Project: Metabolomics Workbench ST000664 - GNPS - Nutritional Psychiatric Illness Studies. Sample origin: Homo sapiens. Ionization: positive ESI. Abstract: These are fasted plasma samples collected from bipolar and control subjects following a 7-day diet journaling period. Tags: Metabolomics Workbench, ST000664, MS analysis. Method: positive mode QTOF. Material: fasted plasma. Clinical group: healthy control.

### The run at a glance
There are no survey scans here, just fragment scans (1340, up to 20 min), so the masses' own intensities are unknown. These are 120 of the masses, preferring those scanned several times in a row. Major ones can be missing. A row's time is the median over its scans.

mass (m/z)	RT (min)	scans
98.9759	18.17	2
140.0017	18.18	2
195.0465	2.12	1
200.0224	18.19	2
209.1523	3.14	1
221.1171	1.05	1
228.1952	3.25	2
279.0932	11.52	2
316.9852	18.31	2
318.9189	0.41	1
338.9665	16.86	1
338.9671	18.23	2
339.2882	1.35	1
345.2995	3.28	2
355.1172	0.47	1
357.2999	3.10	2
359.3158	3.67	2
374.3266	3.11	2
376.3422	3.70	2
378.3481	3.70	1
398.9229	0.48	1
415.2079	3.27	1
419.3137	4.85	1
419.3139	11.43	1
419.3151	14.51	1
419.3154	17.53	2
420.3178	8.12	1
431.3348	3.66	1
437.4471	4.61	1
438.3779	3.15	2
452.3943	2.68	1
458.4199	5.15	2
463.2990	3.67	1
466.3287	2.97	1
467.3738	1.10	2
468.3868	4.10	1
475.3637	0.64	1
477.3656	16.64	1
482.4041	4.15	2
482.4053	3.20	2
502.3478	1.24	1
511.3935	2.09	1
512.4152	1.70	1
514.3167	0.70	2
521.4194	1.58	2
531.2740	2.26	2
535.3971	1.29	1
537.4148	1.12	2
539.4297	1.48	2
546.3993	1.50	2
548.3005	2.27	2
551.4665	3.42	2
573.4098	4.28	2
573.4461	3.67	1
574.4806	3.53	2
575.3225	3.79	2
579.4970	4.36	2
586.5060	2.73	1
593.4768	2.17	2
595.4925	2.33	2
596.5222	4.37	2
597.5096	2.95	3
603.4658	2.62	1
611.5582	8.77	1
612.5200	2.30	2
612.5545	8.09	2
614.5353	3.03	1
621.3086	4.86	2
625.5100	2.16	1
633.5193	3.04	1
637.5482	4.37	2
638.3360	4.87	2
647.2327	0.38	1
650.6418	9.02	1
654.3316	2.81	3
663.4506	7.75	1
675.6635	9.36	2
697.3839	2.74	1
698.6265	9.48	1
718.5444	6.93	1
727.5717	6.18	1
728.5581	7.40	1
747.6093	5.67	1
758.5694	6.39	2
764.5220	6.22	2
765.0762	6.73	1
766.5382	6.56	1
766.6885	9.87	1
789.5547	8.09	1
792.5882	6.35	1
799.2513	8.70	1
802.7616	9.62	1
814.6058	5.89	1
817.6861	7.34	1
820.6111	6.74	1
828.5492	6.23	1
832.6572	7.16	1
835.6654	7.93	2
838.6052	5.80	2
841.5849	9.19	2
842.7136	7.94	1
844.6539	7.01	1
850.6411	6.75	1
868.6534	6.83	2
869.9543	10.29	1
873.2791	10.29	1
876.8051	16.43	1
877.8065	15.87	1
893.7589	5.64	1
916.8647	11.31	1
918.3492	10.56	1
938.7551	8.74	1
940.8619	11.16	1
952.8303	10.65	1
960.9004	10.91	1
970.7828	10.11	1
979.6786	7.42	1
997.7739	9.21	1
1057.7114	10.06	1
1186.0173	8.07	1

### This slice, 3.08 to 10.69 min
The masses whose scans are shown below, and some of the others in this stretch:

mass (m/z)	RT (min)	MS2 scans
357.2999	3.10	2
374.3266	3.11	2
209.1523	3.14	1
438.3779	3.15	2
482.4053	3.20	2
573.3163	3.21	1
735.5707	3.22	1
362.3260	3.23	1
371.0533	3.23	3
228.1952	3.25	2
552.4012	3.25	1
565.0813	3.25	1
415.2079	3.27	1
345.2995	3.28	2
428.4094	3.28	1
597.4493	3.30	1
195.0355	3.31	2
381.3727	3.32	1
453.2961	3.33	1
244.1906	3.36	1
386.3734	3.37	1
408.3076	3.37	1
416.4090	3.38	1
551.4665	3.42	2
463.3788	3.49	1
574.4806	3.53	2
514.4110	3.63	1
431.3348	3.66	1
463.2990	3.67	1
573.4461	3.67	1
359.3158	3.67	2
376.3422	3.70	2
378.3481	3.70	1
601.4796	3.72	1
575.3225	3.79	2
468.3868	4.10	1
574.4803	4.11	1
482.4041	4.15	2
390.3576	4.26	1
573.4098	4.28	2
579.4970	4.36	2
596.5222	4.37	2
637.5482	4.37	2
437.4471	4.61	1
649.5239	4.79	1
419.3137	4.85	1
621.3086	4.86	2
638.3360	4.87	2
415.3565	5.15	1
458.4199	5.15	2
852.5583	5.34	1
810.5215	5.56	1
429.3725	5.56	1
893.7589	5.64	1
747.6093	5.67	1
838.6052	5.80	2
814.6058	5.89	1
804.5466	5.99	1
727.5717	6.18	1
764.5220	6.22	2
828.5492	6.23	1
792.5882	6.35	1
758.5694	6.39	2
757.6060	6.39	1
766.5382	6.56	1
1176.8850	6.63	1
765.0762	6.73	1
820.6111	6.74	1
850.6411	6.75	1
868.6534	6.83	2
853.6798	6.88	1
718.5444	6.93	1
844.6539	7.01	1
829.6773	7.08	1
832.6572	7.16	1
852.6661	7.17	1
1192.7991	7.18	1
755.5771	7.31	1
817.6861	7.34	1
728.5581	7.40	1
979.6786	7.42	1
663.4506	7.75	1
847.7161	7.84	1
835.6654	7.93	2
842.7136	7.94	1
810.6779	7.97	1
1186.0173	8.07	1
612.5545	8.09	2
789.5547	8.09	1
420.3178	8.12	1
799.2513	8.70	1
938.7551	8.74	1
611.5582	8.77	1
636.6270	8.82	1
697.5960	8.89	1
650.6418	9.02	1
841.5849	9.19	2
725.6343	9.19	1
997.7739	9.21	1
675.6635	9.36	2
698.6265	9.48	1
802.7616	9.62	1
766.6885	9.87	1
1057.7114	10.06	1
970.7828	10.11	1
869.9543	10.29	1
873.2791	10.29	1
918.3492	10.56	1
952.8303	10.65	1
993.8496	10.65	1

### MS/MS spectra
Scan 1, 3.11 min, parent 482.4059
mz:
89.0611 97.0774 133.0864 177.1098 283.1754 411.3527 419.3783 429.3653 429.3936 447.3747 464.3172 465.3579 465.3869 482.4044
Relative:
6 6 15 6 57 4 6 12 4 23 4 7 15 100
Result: C25H56NO7+; most likely C25H52O7 as [M+NH4]+. No structure assigned. This scan alone may not settle the call. Estimated probability 0.86.
Candidates for C25H52O7 [M+NH4]+, with the chance of each:
- 0.18 CCCCCCCCCCCCCOCCOCCOCCOCCOCCOCCO
- 0.08 CCCCCCCCCCCC(C)OCCOCCOCCOCCOCCOCCO (in silico)
- 0.74 none of these
Fragment ions:
- m/z 482.4044 C25H56NO7+ precursor
- m/z 283.1754 C12H27O7+

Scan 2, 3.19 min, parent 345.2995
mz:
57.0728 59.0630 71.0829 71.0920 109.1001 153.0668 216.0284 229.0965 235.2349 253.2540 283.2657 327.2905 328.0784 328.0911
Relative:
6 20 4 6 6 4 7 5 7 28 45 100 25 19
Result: Probably MG 17:0, C20H40O4, as [M+H]+. This scan alone may not settle the call. Estimated probability 0.71.
Fragment ions:
- m/z 327.2905 C20H39O3+ (H2O lost)
- m/z 283.2657 C18H35O2+ (C2H6O2 lost)
- m/z 253.2540 C17H33O+ (C3H8O3 lost)
- m/z 109.1001 C8H13+

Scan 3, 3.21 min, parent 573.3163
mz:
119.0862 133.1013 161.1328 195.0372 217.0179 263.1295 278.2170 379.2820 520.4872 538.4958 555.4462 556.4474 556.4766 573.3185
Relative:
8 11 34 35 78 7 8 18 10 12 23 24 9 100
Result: By mass alone: 161.1328 C12H17+, 133.1013 C10H13+, 119.0862 C9H11+.

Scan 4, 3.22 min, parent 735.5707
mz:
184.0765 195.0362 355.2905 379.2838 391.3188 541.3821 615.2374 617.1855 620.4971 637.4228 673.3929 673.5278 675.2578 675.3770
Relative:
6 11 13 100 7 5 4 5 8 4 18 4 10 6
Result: The ion is C42H80NaO8+. This scan alone may not settle the call. Estimated probability 0.93.

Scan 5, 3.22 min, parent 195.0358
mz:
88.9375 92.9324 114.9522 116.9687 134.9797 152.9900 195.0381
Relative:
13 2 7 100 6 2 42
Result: Reads as inorganic or metal-containing ion. Estimated probability 0.80.

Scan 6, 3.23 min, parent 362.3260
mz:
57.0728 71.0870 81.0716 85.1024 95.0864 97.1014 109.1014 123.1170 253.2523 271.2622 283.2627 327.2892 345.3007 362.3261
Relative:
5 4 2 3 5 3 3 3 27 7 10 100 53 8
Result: Elutes with scan 2, and together they fit one molecule, C20H40O4, as [M+H]+ there and [M+NH4]+ here. Probably MG 17:0, C20H40O4, as [M+NH4]+. Estimated probability 0.83.
Fragment ions:
- m/z 362.3261 C20H44NO4+ precursor
- m/z 345.3007 C20H41O4+ (NH3 lost)
- m/z 327.2892 C20H39O3+ (H2O + NH3 lost)
- m/z 283.2627 C18H35O2+
- m/z 271.2622 C17H35O2+ (C3H9NO2 lost)
- m/z 253.2523 C17H33O+
- m/z 95.0864 C7H11+

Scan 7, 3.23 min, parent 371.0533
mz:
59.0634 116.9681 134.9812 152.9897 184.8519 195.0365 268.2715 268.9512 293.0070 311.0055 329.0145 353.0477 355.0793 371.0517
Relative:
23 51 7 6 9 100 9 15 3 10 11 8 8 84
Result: Reads as metal adduct ion. This scan alone may not settle the call. Estimated probability 0.74.

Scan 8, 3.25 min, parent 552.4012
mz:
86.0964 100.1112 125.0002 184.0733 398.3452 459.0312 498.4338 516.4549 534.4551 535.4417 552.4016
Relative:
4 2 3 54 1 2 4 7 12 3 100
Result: Probably LPC 20:0 or its isomer PC O-20:0, C28H58NO7P, as [M+H]+. Estimated probability 0.78.
Fragment ions:
- m/z 552.4016 C28H59NO7P+ precursor
- m/z 184.0733 C5H15NO4P+
- m/z 125.0002 C2H6O4P+
- m/z 100.1112 C6H14N+
- m/z 86.0964 C5H12N+

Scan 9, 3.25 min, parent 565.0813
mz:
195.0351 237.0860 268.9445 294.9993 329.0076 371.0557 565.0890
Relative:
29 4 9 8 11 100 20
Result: Ranked ion formulas (unconfirmed): C16H27N2O16P2+, score 0.27.

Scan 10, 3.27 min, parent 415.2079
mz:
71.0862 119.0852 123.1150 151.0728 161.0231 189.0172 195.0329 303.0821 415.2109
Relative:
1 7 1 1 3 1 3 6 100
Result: By mass alone: 119.0852 C9H11+, 71.0862 C5H11+.

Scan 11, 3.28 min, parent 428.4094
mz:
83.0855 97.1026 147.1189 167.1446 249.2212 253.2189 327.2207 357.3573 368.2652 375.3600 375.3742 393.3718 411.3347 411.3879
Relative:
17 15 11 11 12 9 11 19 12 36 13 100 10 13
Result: The ion is C26H54NO3+. Estimated probability 0.91.
Fragment ions:
- m/z 393.3718 C26H49O2+ (H2O + NH3 lost)
- m/z 375.3600 C26H47O+ (2 H2O + NH3 lost)
- m/z 83.0855 C6H11+

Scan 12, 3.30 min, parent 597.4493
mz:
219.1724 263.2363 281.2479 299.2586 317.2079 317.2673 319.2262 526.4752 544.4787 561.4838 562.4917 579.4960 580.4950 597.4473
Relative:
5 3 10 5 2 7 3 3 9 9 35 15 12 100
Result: Best ion formula, uncertain: C36H62NaO5+. This ion alone may not settle the call.

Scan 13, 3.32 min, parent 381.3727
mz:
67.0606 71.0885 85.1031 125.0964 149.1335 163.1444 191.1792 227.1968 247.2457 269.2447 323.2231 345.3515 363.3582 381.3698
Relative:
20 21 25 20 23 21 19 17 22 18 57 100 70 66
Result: A weak lead: FA 25:1, C25H48O2, [M+H]+.

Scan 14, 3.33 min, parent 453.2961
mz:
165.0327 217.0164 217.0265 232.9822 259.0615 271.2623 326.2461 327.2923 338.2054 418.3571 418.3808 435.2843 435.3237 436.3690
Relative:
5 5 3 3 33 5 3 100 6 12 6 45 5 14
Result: C22H46O7P+; most likely C22H45O7P as [M+H]+. No structure assigned. Estimated probability 0.73.
Candidates for C22H45O7P [M+H]+, with the chance of each:
- 0.16 CCCCCCCCCCCCCCCCC(=O)OCC(O)COP(=O)(OC)OC (in silico)
- 0.84 none of these
Fragment ions:
- m/z 435.2843 C22H44O6P+ (H2O lost)
- m/z 327.2923 C20H39O3+
- m/z 271.2623 C17H35O2+

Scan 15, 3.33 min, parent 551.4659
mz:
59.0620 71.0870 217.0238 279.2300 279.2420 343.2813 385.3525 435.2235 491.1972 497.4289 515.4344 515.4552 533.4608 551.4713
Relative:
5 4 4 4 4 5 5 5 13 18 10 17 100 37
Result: Best ion formula, uncertain: C34H63O5+. This scan alone may not settle the call. Estimated probability 0.68.
Fragment ions:
- m/z 551.4713 C34H63O5+ precursor
- m/z 533.4608 C34H61O4+ (H2O lost)
- m/z 279.2300 C18H31O2+

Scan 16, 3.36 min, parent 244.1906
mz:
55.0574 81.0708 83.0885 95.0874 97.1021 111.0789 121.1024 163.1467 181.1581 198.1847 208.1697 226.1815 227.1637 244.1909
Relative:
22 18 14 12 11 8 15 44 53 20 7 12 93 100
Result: The ion is C13H26NO3+. Estimated probability 1.00.
Candidates for C13H25NO3 [M+H]+, with the chance of each:
- 0.11 13-amino-13-oxotridecanoic acid, NC(=O)CCCCCCCCCCCC(=O)O (in silico)
- 0.89 none of these
Fragment ions:
- m/z 244.1909 C13H26NO3+ precursor
- m/z 227.1637 C13H23O3+ (NH3 lost)
- m/z 226.1815 C13H24NO2+ (H2O lost)
- m/z 208.1697 C13H22NO+ (2 H2O lost)
- m/z 198.1847 C12H24NO+ (CH2O2 lost)
- m/z 181.1581 C12H21O+ (CH5NO2 lost)
- m/z 121.1024 C9H13+
- m/z 97.1021 C7H13+
- m/z 81.0708 C6H9+

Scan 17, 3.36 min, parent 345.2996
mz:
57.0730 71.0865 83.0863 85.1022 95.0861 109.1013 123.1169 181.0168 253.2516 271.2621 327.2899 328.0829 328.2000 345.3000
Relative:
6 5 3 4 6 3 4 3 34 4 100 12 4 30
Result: A weak lead: MG 17:0, C20H40O4, [M+H]+. Estimated probability 0.62.
Fragment ions:
- m/z 345.3000 C20H41O4+ precursor
- m/z 327.2899 C20H39O3+ (H2O lost)
- m/z 271.2621 C17H35O2+ (C3H6O2 lost)
- m/z 253.2516 C17H33O+ (C3H8O3 lost)
- m/z 95.0861 C7H11+
- m/z 71.0865 C5H11+

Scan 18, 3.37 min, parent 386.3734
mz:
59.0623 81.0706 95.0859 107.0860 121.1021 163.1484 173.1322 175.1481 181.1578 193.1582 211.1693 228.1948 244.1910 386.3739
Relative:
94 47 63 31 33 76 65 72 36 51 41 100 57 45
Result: By mass alone: 163.1484 C12H19+, 121.1021 C9H13+, 107.0860 C8H11+, 95.0859 C7H11+, 81.0706 C6H9+.

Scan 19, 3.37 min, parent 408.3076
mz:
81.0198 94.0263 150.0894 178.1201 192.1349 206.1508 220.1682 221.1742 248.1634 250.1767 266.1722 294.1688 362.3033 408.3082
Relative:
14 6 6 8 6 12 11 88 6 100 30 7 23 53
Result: Best ion formula, uncertain: C22H43NNaO4+. This ion alone may not settle the call. Estimated probability 0.75.
Fragment ions:
- m/z 408.3082 C22H43NNaO4+ precursor
- m/z 362.3033 C21H41NNaO2+ (CH2O2 lost)
- m/z 294.1688 C14H25NNaO4+
- m/z 266.1722 C13H25NNaO3+
- m/z 250.1767 C13H25NNaO2+
- m/z 248.1634 C13H23NNaO2+
- m/z 221.1742 C11H25O4+
- m/z 206.1508 C11H21NNaO+
- m/z 192.1349 C10H19NNaO+
- m/z 178.1201 C9H17NNaO+
- m/z 150.0894 C7H13NNaO+
- m/z 94.0263 C3H5NNaO+

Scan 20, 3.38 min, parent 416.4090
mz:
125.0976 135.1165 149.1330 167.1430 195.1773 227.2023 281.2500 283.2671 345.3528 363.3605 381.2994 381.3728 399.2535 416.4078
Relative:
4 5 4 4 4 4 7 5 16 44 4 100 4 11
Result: C25H54NO3+; most likely C25H50O3 as [M+NH4]+. No structure assigned. Estimated probability 0.96. Likely class: Fatty Acyls.
Candidates for C25H50O3 [M+NH4]+, with the chance of each:
- 0.07 17-hydroxypentacosanoic acid, CCCCCCCCC(O)CCCCCCCCCCCCCCCC(=O)O
- 0.07 13-hydroxypentacosanoic acid, CCCCCCCCCCCCC(O)CCCCCCCCCCCC(=O)O (in silico)
- 0.06 16-hydroxypentacosanoic acid, CCCCCCCCCC(O)CCCCCCCCCCCCCCC(=O)O
- 0.05 18-hydroxypentacosanoic acid, CCCCCCCC(O)CCCCCCCCCCCCCCCCC(=O)O
- 0.05 15-Hydroxy-pentacosanoic acid, CCCCCCCCCCC(O)CCCCCCCCCCCCCC(=O)O
- 0.70 none of these
Fragment ions:
- m/z 416.4078 C25H54NO3+ precursor
- m/z 381.3728 C25H49O2+ (H2O + NH3 lost)
- m/z 363.3605 C25H47O+ (2 H2O + NH3 lost)
- m/z 345.3528 C25H45+
- m/z 167.1430 C11H19O+
- m/z 149.1330 C11H17+
- m/z 135.1165 C10H15+

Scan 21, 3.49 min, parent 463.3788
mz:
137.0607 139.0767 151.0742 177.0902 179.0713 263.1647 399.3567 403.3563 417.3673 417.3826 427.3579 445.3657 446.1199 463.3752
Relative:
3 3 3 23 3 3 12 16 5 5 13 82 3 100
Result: C29H51O4+; most likely C29H50O4 as [M+H]+. No structure assigned. Estimated probability 0.85.
Candidates for C29H50O4 [M+H]+, with the chance of each:
- 0.12 CC1=C(C)C(=O)C2(CCC(C)(O)CCCC(C)CCCC(C)CCCC(C)C)OC2(C)C1=O
- 0.11 Alpha-Tocospiro A, CC(=O)C1(O)C(C)=C(C)C(=O)C12CCC(C)(CCCC(C)CCCC(C)CCCC(C)C)O2
- 0.11 CC1=C(CCC(C)(O)CCCC(C)CCCC(C)CCCC(C)C)C(=O)C2(C)OC2(C)C1=O
- 0.05 CC(=O)C12OC(C)(CCCC(C)CCCC(C)CCCC(C)C)CCC1(O)C(=O)C(C)=C2C
- 0.03 CC1=C2CCC(C)(CCCC(C)CCCC(C)CCCC(C)C)OC23OC3(C)C(C)(O)C1=O
- 0.58 none of these
Fragment ions:
- m/z 463.3752 C29H51O4+ precursor
- m/z 445.3657 C29H49O3+ (H2O lost)
- m/z 427.3579 C29H47O2+ (2 H2O lost)
- m/z 403.3563 C27H47O2+ (C2H4O2 lost)
- m/z 177.0902 C11H13O2+

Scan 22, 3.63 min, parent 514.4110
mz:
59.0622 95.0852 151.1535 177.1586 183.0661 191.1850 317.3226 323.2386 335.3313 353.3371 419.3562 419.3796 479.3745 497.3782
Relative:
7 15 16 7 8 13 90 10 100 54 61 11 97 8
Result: Neutral losses: H2O + NH3 to 479.3745. By mass alone: 95.0852 C7H11+.

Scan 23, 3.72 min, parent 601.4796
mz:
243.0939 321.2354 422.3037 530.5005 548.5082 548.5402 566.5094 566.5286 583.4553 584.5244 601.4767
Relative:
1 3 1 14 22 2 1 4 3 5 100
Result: Best ion formula, uncertain: C36H66NaO5+. This ion alone may not settle the call.

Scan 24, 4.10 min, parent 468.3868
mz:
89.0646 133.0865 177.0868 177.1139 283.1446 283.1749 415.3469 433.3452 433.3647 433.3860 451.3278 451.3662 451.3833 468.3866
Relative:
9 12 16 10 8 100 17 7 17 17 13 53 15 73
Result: Best ion formula, uncertain: C24H54NO7+. Estimated probability 0.50.
Candidates for C24H50O7 [M+NH4]+, with the chance of each:
- 0.39 Hexaethylene glycol monododecyl ether, CCCCCCCCCCCCOCCOCCOCCOCCOCCOCCO
- 0.61 none of these
Fragment ions:
- m/z 468.3866 C24H54NO7+ precursor
- m/z 451.3662 C24H51O7+ (NH3 lost)
- m/z 283.1749 C12H27O7+

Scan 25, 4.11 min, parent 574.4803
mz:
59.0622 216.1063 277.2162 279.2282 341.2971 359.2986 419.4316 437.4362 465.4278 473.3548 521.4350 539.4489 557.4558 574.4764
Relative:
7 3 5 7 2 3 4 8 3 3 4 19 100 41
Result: The ion is C36H64NO4+. Estimated probability 0.99.
Fragment ions:
- m/z 557.4558 C36H61O4+ (NH3 lost)
- m/z 539.4489 C36H59O3+ (H2O + NH3 lost)
- m/z 437.4362 C29H57O2+
- m/z 277.2162 C18H29O2+

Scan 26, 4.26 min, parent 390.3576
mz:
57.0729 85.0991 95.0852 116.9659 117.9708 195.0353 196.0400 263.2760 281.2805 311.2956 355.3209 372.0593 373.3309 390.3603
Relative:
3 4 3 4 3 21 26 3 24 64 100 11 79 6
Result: The ion is C22H48NO4+. Estimated probability 0.99.
Fragment ions:
- m/z 390.3603 C22H48NO4+ precursor
- m/z 373.3309 C22H45O4+ (NH3 lost)
- m/z 355.3209 C22H43O3+ (H2O + NH3 lost)
- m/z 311.2956 C20H39O2+

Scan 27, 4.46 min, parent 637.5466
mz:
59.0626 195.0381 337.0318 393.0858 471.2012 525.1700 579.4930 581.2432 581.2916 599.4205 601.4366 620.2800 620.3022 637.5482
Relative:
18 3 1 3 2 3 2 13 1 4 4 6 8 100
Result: Best ion formula, uncertain: C38H73N2O5+. This ion alone may not settle the call.

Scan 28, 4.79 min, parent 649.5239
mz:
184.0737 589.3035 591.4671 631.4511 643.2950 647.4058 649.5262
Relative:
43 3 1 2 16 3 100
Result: [M+H]+ of SM 30:0;O2, C35H73N2O6P (rule-based lipid annotation). Sum composition; the individual chains are not resolved.
Fragment ions:
- m/z 649.5262 C35H74N2O6P+ precursor
- m/z 184.0737 C5H15NO4P+

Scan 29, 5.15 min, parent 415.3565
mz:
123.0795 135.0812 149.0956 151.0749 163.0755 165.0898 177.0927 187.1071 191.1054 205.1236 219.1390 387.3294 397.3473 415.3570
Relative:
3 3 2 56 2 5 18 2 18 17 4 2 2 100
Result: The ion is C28H47O2+. Estimated probability 0.99.
Candidates for C28H46O2 [M+H]+, with the chance of each:
- 0.15 CC(C)=CCCC(C)CCCC(C)CCCC1(C)CCc2cc(O)c(C)c(C)c2O1
- 0.07 CC(C)=CCCC(C)CCCC(C)CCCC1(C)CCc2c(C)c(O)cc(C)c2O1
- 0.78 none of these
Fragment ions:
- m/z 415.3570 C28H47O2+ precursor
- m/z 219.1390 C14H19O2+
- m/z 205.1236 C13H17O2+
- m/z 191.1054 C12H15O2+
- m/z 151.0749 C9H11O2+
- m/z 135.0812 C9H11O+
- m/z 123.0795 C8H11O+

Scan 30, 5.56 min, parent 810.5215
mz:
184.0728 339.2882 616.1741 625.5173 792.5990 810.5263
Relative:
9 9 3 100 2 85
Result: Lipid: PS 38:5 (C44H76NO10P, [M+H]+). Only the total of carbons and double bonds is known.
Fragment ions:
- m/z 810.5263 C44H77NO10P+ precursor
- m/z 339.2882 C21H39O3+

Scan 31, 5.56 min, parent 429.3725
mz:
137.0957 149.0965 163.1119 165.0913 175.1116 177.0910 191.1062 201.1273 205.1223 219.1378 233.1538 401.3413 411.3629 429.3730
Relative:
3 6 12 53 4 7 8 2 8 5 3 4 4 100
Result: The ion is C29H49O2+. Estimated probability 0.99. Likely class: Prenol lipids.
Fragment ions:
- m/z 429.3730 C29H49O2+ precursor
- m/z 411.3629 C29H47O+ (H2O lost)
- m/z 401.3413 C27H45O2+ (C2H4 lost)
- m/z 233.1538 C15H21O2+
- m/z 219.1378 C14H19O2+
- m/z 205.1223 C13H17O2+
- m/z 201.1273 C14H17O+
- m/z 191.1062 C12H15O2+
- m/z 177.0910 C11H13O2+
- m/z 175.1116 C12H15O+
- m/z 165.0913 C10H13O2+
- m/z 163.1119 C11H15O+
- m/z 149.0965 C10H13O+
- m/z 137.0957 C9H13O+

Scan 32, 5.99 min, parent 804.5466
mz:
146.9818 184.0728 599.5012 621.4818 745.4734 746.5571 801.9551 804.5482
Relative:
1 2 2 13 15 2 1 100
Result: C44H80NNaO8P+; most likely C44H80NO8P as [M+Na]+. No structure assigned. Estimated probability 0.74. Likely class: Glycerophospholipids.
Fragment ions:
- m/z 804.5482 C44H80NNaO8P+ precursor
- m/z 745.4734 C41H71NaO8P+ (C3H9N lost)
- m/z 146.9818 C2H5NaO4P+

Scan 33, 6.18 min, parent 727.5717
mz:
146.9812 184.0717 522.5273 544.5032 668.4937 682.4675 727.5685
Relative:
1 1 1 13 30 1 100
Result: The ion is C39H81N2NaO6P+.

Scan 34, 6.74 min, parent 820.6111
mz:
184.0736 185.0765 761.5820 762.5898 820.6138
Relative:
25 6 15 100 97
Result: Best ion formula, uncertain: C48H85NO7P+. The selected precursor is its M+2 isotope peak. Estimated probability 0.50.

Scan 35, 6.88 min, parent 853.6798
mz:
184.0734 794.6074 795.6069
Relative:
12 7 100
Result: Best ion formula, uncertain: C49H94N2O7P+. Estimated probability 0.64.
Fragment ions:
- m/z 795.6069 C45H84N2O7P+ (C4H10 lost)
- m/z 794.6074 C46H85NO7P+ (C3H9N lost)
- m/z 184.0734 C5H15NO4P+

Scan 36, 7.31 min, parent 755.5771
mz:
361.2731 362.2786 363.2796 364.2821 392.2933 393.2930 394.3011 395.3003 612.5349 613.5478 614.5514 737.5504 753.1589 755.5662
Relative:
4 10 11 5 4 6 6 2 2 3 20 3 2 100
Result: Ranked ion formulas (unconfirmed): C42H79N2O9+, score 0.12.

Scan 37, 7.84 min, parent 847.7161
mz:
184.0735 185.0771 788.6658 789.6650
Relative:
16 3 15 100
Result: Best ion formula, uncertain: C48H100N2O7P+. Estimated probability 0.67.
Fragment ions:
- m/z 184.0735 C5H15NO4P+

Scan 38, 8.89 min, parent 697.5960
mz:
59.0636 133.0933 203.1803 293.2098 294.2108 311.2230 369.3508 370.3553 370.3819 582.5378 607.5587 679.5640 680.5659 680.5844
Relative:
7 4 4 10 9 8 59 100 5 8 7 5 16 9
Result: The ion is C42H81O7+. This ion alone may not settle the call.

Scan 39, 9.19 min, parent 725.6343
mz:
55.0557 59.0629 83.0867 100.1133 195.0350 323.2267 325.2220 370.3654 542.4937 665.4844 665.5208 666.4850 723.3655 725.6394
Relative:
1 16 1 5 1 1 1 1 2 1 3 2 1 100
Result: By mass alone: 100.1133 C6H14N+, 83.0867 C6H11+.

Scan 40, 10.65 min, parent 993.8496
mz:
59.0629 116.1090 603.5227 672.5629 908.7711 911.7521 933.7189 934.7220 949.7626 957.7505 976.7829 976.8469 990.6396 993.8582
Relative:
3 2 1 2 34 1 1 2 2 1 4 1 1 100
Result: Best ion formula, uncertain: C63H113N2O6+. This ion alone may not settle the call. Estimated probability 0.81.
Fragment ions:
- m/z 993.8582 C63H113N2O6+ precursor
- m/z 908.7711 C58H102NO6+ (C5H11N lost)

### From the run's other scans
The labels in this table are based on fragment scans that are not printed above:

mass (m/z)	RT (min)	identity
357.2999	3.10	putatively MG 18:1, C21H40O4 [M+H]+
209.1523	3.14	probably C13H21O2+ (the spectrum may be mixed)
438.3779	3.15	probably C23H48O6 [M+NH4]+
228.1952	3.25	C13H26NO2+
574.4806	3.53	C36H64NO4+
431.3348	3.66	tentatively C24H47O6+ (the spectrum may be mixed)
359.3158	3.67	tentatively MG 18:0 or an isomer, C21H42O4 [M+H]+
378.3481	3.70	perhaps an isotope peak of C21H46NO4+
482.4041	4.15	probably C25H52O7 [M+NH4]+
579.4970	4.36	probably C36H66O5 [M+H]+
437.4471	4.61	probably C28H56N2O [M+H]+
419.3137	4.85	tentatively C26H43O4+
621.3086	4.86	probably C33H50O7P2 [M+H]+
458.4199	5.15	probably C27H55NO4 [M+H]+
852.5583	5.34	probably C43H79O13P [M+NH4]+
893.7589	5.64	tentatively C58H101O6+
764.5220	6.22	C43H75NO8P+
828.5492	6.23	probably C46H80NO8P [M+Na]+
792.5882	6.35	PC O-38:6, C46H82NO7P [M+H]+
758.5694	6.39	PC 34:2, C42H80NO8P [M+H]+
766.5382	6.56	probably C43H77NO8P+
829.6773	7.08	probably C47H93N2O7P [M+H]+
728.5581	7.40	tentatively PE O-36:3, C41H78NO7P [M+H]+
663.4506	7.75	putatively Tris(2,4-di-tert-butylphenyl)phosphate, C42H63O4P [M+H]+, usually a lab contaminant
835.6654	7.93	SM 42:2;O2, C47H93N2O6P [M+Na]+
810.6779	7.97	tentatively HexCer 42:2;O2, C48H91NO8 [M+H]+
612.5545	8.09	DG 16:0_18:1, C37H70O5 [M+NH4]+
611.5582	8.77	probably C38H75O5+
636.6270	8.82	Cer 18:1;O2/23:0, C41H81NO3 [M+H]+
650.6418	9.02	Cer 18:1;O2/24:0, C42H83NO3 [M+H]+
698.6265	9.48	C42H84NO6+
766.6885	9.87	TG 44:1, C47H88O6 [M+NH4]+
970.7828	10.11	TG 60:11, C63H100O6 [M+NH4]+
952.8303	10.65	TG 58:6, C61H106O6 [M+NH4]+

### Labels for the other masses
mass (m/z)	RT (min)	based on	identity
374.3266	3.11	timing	probably [M+NH4]+ of the molecule that gives 357.2999 (putatively MG 18:1)
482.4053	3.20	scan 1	probably C25H52O7 [M+NH4]+
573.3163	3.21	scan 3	unknown
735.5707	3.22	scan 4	probably C42H80NaO8+
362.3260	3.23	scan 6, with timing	probably [M+NH4]+ of the molecule that gives 345.2995 (likely MG 17:0)
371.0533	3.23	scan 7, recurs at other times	probably a metal adduct ion (perhaps background, or a peak's tail)
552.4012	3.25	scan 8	likely LPC 20:0 or its isomer PC O-20:0, C28H58NO7P [M+H]+, often an added standard
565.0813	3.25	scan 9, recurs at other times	unknown (perhaps background, or a peak's tail)
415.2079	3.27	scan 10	unknown
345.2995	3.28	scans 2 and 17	likely MG 17:0, C20H40O4 [M+H]+
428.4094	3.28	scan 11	C26H54NO3+
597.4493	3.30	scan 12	tentatively C36H62NaO5+
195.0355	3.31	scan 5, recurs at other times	probably an inorganic or metal-containing ion (perhaps background, or a peak's tail)
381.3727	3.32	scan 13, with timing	tentatively FA 25:1, C25H48O2 [M+H]+, though it may just be [M+H-H2O]+ of the molecule that gives 416.4090 (C25H50O3)
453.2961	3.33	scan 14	probably C22H45O7P [M+H]+
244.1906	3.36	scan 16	C13H26NO3+
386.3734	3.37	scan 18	unknown
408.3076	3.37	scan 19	tentatively C22H43NNaO4+
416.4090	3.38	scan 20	probably C25H50O3 [M+NH4]+
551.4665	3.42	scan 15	tentatively C34H63O5+
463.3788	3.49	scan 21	probably C29H50O4 [M+H]+
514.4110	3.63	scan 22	unknown
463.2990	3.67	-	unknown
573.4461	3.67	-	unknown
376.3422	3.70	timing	probably [M+NH4]+ of the molecule that gives 359.3158 (tentatively MG 18:0 or an isomer)
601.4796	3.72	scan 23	tentatively C36H66NaO5+
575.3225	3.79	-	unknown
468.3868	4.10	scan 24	tentatively C24H54NO7+
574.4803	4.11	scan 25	C36H64NO4+
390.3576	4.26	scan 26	C22H48NO4+
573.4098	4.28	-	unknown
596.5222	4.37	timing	probably [M+NH4]+ of the molecule that gives 579.4970 (C36H66O5)
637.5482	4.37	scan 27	tentatively C38H73N2O5+
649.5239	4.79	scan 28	SM 30:0;O2, C35H73N2O6P [M+H]+
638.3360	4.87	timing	probably [M+NH4]+ of the molecule that gives 621.3086 (C33H50O7P2)
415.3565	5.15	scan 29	C28H47O2+
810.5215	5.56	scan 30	PS 38:5, C44H76NO10P [M+H]+
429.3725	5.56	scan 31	C29H49O2+
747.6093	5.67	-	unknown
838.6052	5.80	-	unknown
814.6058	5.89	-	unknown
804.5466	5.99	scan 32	probably C44H80NO8P [M+Na]+
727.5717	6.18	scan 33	probably C39H81N2NaO6P+
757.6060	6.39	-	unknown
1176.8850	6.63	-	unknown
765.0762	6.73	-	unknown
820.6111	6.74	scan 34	perhaps an isotope peak of C48H85NO7P+
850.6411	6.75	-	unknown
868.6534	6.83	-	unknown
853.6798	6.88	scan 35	tentatively C49H94N2O7P+
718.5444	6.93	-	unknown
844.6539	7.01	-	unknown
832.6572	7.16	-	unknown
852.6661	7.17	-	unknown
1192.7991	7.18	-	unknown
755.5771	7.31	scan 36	unknown
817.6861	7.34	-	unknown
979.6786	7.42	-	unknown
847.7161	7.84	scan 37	tentatively C48H100N2O7P+
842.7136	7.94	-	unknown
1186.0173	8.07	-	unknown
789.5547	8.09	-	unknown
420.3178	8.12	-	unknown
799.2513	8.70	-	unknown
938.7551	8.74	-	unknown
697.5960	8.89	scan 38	probably C42H81O7+
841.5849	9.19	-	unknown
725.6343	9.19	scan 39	unknown
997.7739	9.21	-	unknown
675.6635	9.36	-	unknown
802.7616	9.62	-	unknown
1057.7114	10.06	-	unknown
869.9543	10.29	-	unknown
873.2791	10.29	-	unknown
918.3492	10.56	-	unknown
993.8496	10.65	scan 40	tentatively C63H113N2O6+

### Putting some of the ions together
- At 3.10 min, 2 masses probably come from one molecule, putatively MG 18:1 (C21H40O4): 357.2999 [M+H]+ and 374.3266 [M+NH4]+.
- At 3.28 min, 2 masses probably come from one molecule, likely MG 17:0 (C20H40O4): 345.2995 [M+H]+ and 362.3260 [M+NH4]+.
- At 3.67 min, 2 masses probably come from one molecule, tentatively MG 18:0 or an isomer (C21H42O4): 359.3158 [M+H]+ and 376.3422 [M+NH4]+.
- At 4.36 min, 2 masses probably come from one molecule, C36H66O5: 579.4970 [M+H]+ and 596.5222 [M+NH4]+.
- At 4.86 min, 2 masses probably come from one molecule, C33H50O7P2: 621.3086 [M+H]+ and 638.3360 [M+NH4]+.